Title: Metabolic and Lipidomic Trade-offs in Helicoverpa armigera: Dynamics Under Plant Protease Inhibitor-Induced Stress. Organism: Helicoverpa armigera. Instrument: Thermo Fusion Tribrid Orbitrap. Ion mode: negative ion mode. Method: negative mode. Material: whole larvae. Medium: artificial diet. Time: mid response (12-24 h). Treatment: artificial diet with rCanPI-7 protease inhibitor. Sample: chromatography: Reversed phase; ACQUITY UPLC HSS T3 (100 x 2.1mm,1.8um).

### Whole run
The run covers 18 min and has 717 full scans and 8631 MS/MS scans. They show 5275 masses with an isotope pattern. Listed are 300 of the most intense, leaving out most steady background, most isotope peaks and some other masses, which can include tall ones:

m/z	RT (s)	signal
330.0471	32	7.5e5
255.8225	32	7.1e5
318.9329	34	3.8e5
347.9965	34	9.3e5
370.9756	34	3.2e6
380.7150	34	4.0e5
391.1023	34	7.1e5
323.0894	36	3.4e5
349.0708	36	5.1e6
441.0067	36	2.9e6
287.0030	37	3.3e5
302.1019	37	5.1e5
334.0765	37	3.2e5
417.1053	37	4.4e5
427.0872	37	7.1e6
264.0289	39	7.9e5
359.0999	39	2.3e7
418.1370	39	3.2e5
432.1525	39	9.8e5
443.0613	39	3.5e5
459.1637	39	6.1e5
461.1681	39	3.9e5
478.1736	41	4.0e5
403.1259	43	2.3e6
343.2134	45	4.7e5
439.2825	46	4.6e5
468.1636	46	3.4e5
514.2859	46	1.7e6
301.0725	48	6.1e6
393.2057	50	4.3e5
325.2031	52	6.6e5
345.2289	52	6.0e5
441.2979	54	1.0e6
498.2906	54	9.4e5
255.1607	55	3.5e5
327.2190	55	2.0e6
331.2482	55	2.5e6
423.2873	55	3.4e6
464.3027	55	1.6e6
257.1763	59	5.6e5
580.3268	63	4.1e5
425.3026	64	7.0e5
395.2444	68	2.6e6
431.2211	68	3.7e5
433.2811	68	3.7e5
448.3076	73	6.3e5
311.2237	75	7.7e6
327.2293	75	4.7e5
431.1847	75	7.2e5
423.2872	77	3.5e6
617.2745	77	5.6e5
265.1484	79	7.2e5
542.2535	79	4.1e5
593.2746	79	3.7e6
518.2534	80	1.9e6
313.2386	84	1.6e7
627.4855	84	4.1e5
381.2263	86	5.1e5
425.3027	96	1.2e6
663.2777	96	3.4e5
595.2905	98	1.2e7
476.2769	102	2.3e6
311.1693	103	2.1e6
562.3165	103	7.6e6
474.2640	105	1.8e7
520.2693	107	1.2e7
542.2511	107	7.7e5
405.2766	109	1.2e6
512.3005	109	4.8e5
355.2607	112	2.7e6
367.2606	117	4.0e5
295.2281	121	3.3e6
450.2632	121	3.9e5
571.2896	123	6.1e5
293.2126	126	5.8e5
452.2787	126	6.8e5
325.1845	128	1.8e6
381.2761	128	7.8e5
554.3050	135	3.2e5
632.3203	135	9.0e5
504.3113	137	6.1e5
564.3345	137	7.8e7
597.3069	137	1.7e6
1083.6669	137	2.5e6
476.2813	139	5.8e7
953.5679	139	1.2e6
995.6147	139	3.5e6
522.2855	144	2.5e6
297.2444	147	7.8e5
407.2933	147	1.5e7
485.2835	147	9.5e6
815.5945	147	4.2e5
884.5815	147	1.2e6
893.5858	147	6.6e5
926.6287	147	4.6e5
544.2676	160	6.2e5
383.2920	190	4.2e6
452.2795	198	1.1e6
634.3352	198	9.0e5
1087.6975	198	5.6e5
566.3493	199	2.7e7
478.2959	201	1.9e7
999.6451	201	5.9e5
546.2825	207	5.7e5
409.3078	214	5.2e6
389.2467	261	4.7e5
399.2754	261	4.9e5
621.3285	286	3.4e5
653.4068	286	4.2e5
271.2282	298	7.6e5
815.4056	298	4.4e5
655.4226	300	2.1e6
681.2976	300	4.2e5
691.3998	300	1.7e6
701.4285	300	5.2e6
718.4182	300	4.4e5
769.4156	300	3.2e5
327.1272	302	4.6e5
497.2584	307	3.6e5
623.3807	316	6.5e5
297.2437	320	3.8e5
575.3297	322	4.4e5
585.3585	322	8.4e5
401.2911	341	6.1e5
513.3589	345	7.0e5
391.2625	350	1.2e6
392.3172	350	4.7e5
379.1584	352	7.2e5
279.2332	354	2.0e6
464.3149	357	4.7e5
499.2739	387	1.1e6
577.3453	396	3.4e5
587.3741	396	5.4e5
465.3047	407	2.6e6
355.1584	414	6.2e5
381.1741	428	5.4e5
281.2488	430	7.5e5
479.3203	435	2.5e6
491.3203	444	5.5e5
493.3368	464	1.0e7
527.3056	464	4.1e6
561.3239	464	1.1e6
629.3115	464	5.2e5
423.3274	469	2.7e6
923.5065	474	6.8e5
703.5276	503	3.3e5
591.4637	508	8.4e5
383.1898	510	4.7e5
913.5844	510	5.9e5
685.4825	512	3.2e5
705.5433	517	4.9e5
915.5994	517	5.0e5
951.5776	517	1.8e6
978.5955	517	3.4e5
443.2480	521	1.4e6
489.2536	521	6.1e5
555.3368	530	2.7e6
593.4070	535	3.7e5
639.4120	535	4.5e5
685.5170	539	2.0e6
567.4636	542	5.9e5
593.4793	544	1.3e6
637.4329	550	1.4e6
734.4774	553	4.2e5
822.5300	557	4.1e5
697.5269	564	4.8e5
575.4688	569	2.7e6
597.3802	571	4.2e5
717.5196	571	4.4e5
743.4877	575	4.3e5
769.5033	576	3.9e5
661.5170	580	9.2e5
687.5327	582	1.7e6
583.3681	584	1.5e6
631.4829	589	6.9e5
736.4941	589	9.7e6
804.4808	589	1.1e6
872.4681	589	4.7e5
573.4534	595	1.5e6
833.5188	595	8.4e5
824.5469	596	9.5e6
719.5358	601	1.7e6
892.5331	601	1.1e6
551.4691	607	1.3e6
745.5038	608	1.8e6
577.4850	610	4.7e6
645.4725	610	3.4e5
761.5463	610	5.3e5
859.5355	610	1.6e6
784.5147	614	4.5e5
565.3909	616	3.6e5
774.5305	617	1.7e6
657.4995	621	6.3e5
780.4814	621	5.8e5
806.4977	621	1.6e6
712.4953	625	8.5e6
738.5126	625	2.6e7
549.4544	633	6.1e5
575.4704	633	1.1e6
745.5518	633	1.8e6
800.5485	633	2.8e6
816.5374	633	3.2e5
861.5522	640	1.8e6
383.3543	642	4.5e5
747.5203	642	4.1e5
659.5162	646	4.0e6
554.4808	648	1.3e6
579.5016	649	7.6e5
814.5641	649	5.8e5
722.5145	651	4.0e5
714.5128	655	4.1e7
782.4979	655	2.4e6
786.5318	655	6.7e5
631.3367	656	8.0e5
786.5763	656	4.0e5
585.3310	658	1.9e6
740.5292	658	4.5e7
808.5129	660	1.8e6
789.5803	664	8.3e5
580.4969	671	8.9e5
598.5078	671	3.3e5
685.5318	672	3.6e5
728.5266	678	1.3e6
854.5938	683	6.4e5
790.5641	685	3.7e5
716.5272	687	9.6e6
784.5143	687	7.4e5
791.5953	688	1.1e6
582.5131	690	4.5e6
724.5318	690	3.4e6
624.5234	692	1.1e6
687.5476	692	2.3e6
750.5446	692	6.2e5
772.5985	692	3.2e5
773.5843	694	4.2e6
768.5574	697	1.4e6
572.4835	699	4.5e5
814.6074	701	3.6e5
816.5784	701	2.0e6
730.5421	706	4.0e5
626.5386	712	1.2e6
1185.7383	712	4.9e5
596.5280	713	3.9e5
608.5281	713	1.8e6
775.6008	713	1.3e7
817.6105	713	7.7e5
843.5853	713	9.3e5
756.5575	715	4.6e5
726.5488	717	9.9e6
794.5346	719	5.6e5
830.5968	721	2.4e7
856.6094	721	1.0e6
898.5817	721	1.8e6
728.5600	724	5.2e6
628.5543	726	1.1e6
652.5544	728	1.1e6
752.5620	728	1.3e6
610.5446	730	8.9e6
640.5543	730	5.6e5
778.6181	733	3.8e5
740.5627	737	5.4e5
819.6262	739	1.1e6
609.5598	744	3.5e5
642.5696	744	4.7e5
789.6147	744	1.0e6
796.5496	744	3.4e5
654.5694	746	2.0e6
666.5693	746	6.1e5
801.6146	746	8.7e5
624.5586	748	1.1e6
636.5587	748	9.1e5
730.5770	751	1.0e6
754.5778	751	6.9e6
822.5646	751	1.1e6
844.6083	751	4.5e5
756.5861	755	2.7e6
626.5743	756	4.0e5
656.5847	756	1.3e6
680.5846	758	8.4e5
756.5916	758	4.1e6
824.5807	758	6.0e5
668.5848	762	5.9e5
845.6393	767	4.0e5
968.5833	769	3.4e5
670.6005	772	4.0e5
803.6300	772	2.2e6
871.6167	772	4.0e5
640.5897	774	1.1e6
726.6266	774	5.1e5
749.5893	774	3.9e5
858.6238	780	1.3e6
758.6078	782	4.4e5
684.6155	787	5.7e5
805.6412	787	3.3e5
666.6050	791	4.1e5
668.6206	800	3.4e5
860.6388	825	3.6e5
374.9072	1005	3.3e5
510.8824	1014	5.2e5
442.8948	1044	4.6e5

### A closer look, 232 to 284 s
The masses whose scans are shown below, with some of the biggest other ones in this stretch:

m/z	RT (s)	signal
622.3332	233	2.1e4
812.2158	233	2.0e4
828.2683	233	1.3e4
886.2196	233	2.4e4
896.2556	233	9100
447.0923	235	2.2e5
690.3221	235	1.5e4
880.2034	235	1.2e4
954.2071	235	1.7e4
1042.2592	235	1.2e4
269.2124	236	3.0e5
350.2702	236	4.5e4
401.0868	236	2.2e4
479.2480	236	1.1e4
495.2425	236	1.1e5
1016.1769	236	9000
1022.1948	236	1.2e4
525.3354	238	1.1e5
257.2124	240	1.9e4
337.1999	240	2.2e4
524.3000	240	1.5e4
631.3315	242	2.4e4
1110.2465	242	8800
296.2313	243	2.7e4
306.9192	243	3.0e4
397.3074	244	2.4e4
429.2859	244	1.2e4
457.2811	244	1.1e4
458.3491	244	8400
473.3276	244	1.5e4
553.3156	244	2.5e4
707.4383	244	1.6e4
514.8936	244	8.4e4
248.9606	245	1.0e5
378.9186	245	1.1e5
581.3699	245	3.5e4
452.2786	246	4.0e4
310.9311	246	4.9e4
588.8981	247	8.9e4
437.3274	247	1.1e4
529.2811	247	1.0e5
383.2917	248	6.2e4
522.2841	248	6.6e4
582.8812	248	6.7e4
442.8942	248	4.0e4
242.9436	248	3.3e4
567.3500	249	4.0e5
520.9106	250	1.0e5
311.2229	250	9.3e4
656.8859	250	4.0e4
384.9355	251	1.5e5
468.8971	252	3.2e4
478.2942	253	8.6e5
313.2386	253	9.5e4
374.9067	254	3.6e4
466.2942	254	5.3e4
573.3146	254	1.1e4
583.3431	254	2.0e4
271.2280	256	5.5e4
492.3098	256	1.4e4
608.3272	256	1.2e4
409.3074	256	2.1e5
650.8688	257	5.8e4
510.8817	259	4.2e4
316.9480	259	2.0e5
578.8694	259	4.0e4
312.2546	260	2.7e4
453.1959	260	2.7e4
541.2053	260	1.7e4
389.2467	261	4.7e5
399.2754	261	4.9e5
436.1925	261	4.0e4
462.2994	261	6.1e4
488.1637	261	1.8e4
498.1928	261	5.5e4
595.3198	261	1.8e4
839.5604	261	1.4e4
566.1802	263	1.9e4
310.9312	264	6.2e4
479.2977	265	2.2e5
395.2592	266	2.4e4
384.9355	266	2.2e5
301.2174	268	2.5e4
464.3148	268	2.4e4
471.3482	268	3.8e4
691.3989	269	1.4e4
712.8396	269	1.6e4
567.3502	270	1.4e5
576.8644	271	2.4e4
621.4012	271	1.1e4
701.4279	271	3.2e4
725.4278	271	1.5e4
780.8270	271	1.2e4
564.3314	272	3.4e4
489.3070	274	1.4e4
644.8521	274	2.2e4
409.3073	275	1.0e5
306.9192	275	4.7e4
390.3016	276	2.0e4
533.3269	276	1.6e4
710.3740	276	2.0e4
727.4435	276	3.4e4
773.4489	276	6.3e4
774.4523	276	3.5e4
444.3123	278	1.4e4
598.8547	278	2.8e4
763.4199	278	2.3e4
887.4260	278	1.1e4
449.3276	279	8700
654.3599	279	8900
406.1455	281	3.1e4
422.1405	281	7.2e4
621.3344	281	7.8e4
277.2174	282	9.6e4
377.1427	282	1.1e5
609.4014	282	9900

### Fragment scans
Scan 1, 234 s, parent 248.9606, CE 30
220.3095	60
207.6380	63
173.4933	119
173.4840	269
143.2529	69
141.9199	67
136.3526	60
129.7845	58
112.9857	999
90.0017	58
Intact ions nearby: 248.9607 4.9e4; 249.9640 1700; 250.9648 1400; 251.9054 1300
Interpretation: Tentative composition C10H2O6P-. May be an in-source fragment. Some main peaks are unassigned, so the spectrum may be mixed.

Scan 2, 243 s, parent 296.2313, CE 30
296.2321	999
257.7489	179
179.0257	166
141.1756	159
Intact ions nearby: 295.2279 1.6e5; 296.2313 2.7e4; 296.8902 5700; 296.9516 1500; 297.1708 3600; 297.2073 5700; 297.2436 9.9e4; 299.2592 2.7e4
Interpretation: Ion formula C18H31O3-; adduct and structure open. What was isolated is the M+1 isotope of that ion.

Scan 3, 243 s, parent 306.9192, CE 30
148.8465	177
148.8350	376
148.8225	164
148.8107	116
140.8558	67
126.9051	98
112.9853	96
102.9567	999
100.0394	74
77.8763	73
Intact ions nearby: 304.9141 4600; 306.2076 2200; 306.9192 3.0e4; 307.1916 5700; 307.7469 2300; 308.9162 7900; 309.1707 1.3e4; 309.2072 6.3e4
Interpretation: Likely inorganic or metal-containing ion. Estimated probability 0.80.

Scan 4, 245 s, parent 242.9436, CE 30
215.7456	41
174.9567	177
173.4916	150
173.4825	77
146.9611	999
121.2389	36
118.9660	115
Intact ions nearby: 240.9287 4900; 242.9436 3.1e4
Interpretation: Likely inorganic or metal-containing ion. This scan alone may not settle the call. Estimated probability 0.78.

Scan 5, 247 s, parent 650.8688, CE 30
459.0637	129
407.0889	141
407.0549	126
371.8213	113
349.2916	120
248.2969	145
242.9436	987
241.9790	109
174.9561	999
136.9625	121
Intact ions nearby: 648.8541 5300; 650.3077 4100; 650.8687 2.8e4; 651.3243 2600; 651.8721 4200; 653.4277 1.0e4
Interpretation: Likely inorganic or metal-containing ion. This scan alone may not settle the call. Estimated probability 0.78.

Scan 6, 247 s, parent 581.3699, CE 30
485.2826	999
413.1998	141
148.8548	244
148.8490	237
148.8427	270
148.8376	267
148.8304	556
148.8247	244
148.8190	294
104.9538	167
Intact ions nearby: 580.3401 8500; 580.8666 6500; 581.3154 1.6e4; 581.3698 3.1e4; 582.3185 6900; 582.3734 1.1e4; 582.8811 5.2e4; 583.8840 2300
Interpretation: Tentative composition C28H55NO9P-. What was isolated is the M+1 isotope of that ion.

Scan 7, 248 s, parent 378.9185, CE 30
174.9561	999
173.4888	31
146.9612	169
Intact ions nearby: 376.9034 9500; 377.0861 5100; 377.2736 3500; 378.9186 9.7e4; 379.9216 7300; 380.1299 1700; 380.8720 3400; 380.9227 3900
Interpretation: Likely inorganic or metal-containing ion. This scan alone may not settle the call. Estimated probability 0.78.

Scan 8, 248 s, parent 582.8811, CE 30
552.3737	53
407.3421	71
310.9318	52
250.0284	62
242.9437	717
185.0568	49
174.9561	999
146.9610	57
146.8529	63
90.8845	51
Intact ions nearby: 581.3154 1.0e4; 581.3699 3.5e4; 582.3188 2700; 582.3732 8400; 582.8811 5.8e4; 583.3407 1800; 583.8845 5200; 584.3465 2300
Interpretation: Likely inorganic or metal-containing ion. Estimated probability 0.65.

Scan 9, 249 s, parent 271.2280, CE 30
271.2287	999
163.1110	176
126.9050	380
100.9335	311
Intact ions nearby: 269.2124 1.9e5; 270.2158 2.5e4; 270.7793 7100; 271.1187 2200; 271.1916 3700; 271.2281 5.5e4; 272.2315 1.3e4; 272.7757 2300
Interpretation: Tentative composition C16H31O3-.

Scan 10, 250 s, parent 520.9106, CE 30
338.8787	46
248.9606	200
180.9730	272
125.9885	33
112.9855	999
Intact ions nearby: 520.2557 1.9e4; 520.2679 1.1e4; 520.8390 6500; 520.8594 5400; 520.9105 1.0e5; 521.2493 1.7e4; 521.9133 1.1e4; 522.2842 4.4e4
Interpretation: Likely inorganic or metal-containing ion. Estimated probability 0.80.

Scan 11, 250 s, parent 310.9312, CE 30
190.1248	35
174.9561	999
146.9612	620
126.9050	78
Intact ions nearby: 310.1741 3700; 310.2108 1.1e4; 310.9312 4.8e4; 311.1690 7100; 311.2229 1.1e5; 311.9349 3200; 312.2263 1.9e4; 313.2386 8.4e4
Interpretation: Likely inorganic or metal-containing ion. This scan alone may not settle the call. Estimated probability 0.78. The spectrum may be mixed.

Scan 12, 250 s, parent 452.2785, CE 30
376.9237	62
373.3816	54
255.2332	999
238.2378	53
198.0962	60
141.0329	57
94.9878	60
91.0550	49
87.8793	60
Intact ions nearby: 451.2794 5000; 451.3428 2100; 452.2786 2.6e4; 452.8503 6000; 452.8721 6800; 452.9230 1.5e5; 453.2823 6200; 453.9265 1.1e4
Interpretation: Tentatively the lipid LPE 16:0 (C21H44NO7P, [M-H]-). Estimated probability 0.57.
Annotated peaks:
  m/z 91.0550 C7H7-
  m/z 141.0329 C3H10O4P-
  m/z 255.2332 C16H31O2-

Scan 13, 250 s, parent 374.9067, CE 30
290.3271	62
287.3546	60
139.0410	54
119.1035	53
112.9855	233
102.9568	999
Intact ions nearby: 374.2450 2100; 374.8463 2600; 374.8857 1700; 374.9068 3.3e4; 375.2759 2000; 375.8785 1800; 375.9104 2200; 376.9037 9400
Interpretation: Likely salt cluster ion: C5H5O10ClNa5-. This scan alone may not settle the call. Estimated probability 0.95.

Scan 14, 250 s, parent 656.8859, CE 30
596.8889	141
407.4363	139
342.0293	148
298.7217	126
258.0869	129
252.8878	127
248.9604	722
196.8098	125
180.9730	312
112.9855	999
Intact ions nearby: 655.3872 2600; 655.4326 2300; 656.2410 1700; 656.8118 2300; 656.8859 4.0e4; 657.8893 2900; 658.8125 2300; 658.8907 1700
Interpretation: Likely inorganic or metal-containing ion. Estimated probability 0.80.

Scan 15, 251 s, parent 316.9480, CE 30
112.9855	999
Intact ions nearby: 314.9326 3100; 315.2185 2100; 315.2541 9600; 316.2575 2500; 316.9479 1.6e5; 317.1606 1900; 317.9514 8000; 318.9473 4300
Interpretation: Likely inorganic or metal-containing ion. Estimated probability 0.65.

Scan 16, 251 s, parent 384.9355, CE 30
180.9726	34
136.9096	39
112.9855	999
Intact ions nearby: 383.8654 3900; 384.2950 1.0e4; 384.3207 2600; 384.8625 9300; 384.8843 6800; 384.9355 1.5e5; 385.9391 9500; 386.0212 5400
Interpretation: Likely inorganic or metal-containing ion. Estimated probability 0.80.

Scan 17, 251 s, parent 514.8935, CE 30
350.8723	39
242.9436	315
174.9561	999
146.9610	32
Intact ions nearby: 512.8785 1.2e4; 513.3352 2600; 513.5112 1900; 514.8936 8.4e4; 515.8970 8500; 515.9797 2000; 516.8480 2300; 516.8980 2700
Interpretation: Likely inorganic or metal-containing ion. This scan alone may not settle the call. Estimated probability 0.78.

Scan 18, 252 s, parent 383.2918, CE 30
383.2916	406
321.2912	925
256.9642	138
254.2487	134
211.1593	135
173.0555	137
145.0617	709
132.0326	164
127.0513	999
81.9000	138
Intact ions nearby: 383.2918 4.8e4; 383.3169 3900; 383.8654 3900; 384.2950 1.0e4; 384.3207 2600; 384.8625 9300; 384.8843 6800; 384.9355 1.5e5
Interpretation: Likely Gln-C16:0, CCCCCCCCCCCCCCCC(=O)NC(CCC(N)=O)C(=O)O or a close isomer (C21H40N2O4, [M-H]-). Estimated probability 0.82. Likely class: Carboxylic acids and derivatives.
Annotated peaks:
  m/z 127.0513 C5H7N2O2-
  m/z 132.0326 C7H4N2O-•
  m/z 145.0617 C5H9N2O3-
  m/z 254.2487 C16H32NO-
  m/z 321.2912 C20H37N2O-
  m/z 383.2916 precursor

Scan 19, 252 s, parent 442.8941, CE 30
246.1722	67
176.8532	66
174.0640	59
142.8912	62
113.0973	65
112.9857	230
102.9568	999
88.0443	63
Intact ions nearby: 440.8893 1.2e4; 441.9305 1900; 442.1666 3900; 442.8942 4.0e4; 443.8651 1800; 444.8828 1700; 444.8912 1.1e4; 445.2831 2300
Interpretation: Likely inorganic or metal-containing ion. Estimated probability 0.65.

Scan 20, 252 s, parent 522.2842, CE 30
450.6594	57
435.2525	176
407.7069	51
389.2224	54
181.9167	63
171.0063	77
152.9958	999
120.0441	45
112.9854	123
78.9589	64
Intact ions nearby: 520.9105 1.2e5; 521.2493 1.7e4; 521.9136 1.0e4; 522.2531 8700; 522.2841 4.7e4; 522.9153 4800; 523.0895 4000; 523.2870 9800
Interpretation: Ion formula C24H45NO9P-; adduct and structure open. Estimated probability 1.00. Likely class: Glycerophospholipids.
Annotated peaks:
  m/z 78.9589 O3P-
  m/z 152.9958 C3H6O5P-
  m/z 171.0063 C3H8O6P-
  m/z 435.2525 C21H40O7P-

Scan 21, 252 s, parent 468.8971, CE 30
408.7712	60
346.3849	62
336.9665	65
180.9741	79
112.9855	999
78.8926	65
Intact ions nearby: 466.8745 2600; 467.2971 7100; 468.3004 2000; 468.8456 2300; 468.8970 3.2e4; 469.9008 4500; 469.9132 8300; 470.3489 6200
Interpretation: Likely inorganic or metal-containing ion. Estimated probability 0.65.

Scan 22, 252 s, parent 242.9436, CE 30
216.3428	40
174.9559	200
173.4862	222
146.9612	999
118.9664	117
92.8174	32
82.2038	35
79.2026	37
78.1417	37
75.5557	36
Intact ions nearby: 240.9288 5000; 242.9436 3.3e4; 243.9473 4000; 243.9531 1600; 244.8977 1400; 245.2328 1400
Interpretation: Likely inorganic or metal-containing ion. This scan alone may not settle the call. Estimated probability 0.78.

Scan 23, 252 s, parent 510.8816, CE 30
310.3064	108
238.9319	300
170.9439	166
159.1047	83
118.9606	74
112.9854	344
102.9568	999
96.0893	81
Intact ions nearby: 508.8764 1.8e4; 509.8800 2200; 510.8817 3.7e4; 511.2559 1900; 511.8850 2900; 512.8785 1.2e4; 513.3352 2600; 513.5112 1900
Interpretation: Likely inorganic or metal-containing ion. Estimated probability 0.80.

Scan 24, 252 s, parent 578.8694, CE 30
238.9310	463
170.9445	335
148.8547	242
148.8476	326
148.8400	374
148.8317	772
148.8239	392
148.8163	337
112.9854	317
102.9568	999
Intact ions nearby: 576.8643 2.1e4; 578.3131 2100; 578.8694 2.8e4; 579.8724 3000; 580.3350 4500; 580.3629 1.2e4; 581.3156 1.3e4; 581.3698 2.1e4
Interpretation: Likely inorganic or metal-containing ion. Estimated probability 0.80.

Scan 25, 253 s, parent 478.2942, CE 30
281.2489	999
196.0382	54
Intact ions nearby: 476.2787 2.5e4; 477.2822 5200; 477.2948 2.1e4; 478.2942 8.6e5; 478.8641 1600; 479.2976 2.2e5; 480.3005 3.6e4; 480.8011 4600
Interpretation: Tentatively the lipid LPE 18:1 (C23H46NO7P, [M-H]-). Estimated probability 0.56.
Annotated peaks:
  m/z 196.0382 C5H11NO5P-
  m/z 281.2489 C18H33O2-

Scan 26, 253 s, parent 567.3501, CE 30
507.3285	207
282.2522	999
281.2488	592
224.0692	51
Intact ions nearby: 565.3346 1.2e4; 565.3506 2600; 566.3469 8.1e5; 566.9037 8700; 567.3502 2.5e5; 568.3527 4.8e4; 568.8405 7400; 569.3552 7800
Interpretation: Ion formula C27H53NO9P-; adduct and structure open. What was isolated is the M+1 isotope of that ion.

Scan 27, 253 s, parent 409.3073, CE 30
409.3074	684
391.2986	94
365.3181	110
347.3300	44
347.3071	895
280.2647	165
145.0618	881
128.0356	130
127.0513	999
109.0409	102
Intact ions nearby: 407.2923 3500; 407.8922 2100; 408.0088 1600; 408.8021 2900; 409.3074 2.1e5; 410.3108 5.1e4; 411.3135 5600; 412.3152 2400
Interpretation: Tentatively the lipid FA 18:1 amide of glutamine (C23H42N2O4, [M-H]-). Estimated probability 0.61.
Annotated peaks:
  m/z 109.0409 C5H5N2O-
  m/z 127.0513 C5H7N2O2-
  m/z 128.0356 C5H6NO3-
  m/z 145.0618 C5H9N2O3-
  m/z 280.2647 C18H34NO-
  m/z 347.3071 C22H39N2O-
  m/z 365.3181 C22H41N2O2-
  m/z 391.2986 C23H39N2O3-
  m/z 409.3074 precursor

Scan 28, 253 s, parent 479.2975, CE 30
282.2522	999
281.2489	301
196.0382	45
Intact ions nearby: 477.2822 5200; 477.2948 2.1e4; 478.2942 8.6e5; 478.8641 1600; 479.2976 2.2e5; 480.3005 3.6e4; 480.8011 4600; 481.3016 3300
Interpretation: Ion formula C23H45NO7P-; adduct and structure open. What was isolated is the M+1 isotope of that ion.

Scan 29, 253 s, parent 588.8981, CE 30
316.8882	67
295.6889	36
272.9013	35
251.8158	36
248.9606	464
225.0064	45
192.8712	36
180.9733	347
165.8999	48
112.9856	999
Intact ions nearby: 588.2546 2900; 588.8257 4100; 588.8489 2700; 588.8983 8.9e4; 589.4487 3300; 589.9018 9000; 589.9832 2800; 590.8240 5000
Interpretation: Likely inorganic or metal-containing ion. Estimated probability 0.80.

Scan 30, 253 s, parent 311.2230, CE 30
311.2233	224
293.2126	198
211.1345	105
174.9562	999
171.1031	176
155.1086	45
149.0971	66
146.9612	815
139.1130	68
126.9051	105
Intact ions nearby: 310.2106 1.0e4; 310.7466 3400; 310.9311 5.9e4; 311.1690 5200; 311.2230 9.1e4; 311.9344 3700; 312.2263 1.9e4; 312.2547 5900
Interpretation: Tentative composition C18H31O4-. Some main peaks are unassigned, so the spectrum may be mixed.

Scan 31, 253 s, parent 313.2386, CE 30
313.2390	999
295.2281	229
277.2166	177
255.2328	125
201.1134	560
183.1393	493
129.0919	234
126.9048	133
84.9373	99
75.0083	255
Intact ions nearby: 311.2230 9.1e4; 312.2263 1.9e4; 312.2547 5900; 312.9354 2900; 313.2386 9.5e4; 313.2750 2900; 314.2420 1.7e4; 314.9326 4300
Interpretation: Likely the lipid FA 18:1;O2 (C18H34O4, [M-H]-). Estimated probability 0.75.
Annotated peaks:
  m/z 75.0083 C2H3O3-
  m/z 129.0919 C7H13O2-
  m/z 183.1393 C11H19O2-
  m/z 201.1134 C10H17O4-
  m/z 255.2328 C16H31O2-
  m/z 277.2166 C18H29O2-
  m/z 295.2281 C18H31O3-
  m/z 313.2390 precursor

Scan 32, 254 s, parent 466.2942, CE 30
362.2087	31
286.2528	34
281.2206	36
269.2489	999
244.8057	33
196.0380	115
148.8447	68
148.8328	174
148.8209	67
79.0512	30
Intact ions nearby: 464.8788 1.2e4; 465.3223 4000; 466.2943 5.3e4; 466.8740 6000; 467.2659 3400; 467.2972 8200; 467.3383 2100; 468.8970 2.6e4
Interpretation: Level 3: LPE 17:0 | C22H46NO7P | [M-H]-.
Annotated peaks:
  m/z 196.0380 C5H11NO5P-
  m/z 269.2489 C17H33O2-

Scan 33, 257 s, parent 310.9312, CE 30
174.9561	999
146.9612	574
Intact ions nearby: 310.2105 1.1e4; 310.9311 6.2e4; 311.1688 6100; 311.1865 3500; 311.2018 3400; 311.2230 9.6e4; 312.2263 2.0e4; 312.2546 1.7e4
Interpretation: Likely inorganic or metal-containing ion. Estimated probability 0.65. The spectrum may be mixed.

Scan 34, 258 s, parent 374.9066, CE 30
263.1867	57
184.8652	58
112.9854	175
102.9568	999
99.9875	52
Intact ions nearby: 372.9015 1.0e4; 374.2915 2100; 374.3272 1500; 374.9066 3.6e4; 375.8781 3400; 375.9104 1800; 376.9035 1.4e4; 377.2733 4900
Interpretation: Likely salt cluster ion: C5H5O10ClNa5-. This scan alone may not settle the call. Estimated probability 0.95.

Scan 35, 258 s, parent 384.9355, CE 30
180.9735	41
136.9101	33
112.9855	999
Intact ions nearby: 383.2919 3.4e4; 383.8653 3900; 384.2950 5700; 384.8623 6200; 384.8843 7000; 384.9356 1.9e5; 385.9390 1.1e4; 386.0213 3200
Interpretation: Likely salt cluster ion: C6O6F9Na2-. Estimated probability 0.94.

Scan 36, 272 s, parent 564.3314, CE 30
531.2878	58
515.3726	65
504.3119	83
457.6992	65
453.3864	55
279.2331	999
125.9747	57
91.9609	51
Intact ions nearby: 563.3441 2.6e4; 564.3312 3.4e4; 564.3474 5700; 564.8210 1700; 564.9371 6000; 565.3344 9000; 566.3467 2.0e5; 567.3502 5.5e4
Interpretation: LPC 18:2, C26H50NO7P, [M+HCOO]-; lysophosphatidylcholine by its class-specific fragments.
Annotated peaks:
  m/z 279.2331 C18H31O2-
  m/z 504.3119 C25H47NO7P-

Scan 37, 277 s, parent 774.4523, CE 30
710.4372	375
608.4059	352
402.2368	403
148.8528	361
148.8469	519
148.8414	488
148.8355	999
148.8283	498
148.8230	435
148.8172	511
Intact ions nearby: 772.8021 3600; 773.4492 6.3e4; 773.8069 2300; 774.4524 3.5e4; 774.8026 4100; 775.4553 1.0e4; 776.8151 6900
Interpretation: Losses from the precursor: CH2O2 + H2O to 710.4372.

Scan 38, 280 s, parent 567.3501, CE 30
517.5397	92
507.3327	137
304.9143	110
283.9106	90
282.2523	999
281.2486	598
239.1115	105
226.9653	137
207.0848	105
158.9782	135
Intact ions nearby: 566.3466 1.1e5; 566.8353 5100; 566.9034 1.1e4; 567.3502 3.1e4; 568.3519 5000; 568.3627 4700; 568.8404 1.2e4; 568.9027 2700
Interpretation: Ion formula C27H53NO9P-; adduct and structure open. What was isolated is the M+1 isotope of that ion.

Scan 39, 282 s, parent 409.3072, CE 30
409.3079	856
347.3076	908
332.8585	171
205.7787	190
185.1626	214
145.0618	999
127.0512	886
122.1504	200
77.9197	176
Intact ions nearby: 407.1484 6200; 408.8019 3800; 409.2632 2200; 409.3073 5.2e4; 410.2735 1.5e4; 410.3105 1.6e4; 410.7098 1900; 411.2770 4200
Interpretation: Tentatively the lipid FA 18:1 amide of glutamine (C23H42N2O4, [M-H]-). Estimated probability 0.58.
Annotated peaks:
  m/z 127.0512 C5H7N2O2-
  m/z 145.0618 C5H9N2O3-
  m/z 347.3076 C22H39N2O-
  m/z 409.3079 precursor

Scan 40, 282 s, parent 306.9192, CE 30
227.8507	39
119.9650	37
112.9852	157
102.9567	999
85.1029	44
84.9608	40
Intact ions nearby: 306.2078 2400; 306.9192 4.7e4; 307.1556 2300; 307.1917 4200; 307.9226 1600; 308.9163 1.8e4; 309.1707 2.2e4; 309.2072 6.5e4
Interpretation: Likely inorganic or metal-containing ion. Estimated probability 0.65.

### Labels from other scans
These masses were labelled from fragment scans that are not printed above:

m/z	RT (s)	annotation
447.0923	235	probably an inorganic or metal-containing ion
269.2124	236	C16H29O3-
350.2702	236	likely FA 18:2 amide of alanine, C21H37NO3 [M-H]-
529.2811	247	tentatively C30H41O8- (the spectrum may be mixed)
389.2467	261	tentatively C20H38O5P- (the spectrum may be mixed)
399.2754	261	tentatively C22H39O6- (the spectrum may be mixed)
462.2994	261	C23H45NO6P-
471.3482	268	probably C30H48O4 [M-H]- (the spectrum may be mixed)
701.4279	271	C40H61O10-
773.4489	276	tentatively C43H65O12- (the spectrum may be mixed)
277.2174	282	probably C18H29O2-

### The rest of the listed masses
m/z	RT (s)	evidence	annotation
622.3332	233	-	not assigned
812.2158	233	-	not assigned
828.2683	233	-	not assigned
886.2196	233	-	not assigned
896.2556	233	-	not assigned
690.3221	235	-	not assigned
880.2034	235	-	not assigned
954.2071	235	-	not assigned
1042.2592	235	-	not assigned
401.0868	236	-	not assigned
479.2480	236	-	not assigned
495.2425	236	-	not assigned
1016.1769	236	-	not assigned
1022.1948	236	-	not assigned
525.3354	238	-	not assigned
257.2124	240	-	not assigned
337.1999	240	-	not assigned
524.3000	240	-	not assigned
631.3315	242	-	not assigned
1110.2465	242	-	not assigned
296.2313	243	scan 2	perhaps an isotope peak of C18H31O3-
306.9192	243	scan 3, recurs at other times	probably an inorganic or metal-containing ion (perhaps background, or a peak's tail)
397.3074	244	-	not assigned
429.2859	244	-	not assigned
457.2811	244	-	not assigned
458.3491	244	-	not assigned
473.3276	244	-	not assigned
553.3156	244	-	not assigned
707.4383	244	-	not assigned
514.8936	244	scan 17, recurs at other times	probably an inorganic or metal-containing ion (perhaps background, or a peak's tail)
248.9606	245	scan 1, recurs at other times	tentatively C10H2O6P- (the spectrum may be mixed) (perhaps background, or a peak's tail)
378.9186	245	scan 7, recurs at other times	probably an inorganic or metal-containing ion (perhaps background, or a peak's tail)
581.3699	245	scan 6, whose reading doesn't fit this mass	not assigned
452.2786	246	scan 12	tentatively LPE 16:0, C21H44NO7P [M-H]-
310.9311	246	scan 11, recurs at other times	probably an inorganic or metal-containing ion (perhaps background, or a peak's tail)
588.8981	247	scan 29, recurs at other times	probably an inorganic or metal-containing ion (perhaps background, or a peak's tail)
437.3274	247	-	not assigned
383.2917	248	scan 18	likely Gln-C16:0 or an isomer, C21H40N2O4 [M-H]-
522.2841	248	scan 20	C24H45NO9P-
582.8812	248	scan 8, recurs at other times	probably an inorganic or metal-containing ion (perhaps background, or a peak's tail)
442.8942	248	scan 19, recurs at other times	probably an inorganic or metal-containing ion (perhaps background, or a peak's tail)
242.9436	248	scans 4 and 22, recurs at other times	probably an inorganic or metal-containing ion (perhaps background, or a peak's tail)
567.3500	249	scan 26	perhaps an isotope peak of C27H53NO9P-
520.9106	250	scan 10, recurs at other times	probably an inorganic or metal-containing ion (perhaps background, or a peak's tail)
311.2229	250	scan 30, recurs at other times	tentatively C18H31O4- (the spectrum may be mixed) (perhaps background, or a peak's tail)
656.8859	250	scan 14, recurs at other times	probably an inorganic or metal-containing ion (perhaps background, or a peak's tail)
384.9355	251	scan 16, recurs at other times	probably an inorganic or metal-containing ion (perhaps background, or a peak's tail)
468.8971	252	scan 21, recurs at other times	probably an inorganic or metal-containing ion (perhaps background, or a peak's tail)
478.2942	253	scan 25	tentatively LPE 18:1, C23H46NO7P [M-H]-
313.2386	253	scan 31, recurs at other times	likely FA 18:1;O2, C18H34O4 [M-H]- (perhaps background, or a peak's tail)
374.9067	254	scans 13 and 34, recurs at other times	probably a salt cluster ion (perhaps background, or a peak's tail)
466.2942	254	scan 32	LPE 17:0, C22H46NO7P [M-H]-
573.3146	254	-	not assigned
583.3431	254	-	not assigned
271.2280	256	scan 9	tentatively C16H31O3-
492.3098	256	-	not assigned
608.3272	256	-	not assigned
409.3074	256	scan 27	tentatively FA 18:1 amide of glutamine, C23H42N2O4 [M-H]-
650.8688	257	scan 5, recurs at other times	probably an inorganic or metal-containing ion (perhaps background, or a peak's tail)
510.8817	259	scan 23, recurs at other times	probably an inorganic or metal-containing ion (perhaps background, or a peak's tail)
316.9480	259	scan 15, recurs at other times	probably an inorganic or metal-containing ion (perhaps background, or a peak's tail)
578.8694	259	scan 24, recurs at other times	probably an inorganic or metal-containing ion (perhaps background, or a peak's tail)
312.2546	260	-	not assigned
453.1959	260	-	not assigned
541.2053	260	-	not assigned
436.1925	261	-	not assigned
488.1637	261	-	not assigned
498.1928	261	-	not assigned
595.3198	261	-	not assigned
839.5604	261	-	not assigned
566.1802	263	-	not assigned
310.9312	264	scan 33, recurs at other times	probably an inorganic or metal-containing ion (perhaps background, or a peak's tail)
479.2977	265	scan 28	perhaps an isotope peak of C23H45NO7P-
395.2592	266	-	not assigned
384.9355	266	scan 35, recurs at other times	probably a salt cluster ion (perhaps background, or a peak's tail)
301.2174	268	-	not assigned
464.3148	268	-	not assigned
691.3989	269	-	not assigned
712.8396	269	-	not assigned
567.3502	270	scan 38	perhaps an isotope peak of C27H53NO9P-
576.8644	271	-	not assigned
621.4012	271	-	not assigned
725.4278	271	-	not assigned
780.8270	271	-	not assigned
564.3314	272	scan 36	LPC 18:2, C26H50NO7P [M+HCOO]-
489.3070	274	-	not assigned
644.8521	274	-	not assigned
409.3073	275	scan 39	tentatively FA 18:1 amide of glutamine, C23H42N2O4 [M-H]-
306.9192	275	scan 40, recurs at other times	probably an inorganic or metal-containing ion (perhaps background, or a peak's tail)
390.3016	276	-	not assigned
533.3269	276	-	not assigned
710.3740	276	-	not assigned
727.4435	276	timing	probably [M-H]- of the molecule that gives 773.4489 (tentatively C42H64O10)
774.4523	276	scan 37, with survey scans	probably an isotope peak of 773.4489
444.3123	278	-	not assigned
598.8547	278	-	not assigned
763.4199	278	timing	probably [M+Cl]- of the molecule that gives 773.4489 (tentatively C42H64O10)
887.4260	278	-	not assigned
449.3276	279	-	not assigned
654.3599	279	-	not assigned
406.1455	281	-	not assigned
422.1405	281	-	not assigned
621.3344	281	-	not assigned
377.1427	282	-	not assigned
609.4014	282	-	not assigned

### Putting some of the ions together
- At 276 s, 3 masses probably come from one molecule, C42H64O10: 773.4489 [M+HCOO]-, 727.4435 [M-H]- and 763.4199 [M+Cl]-.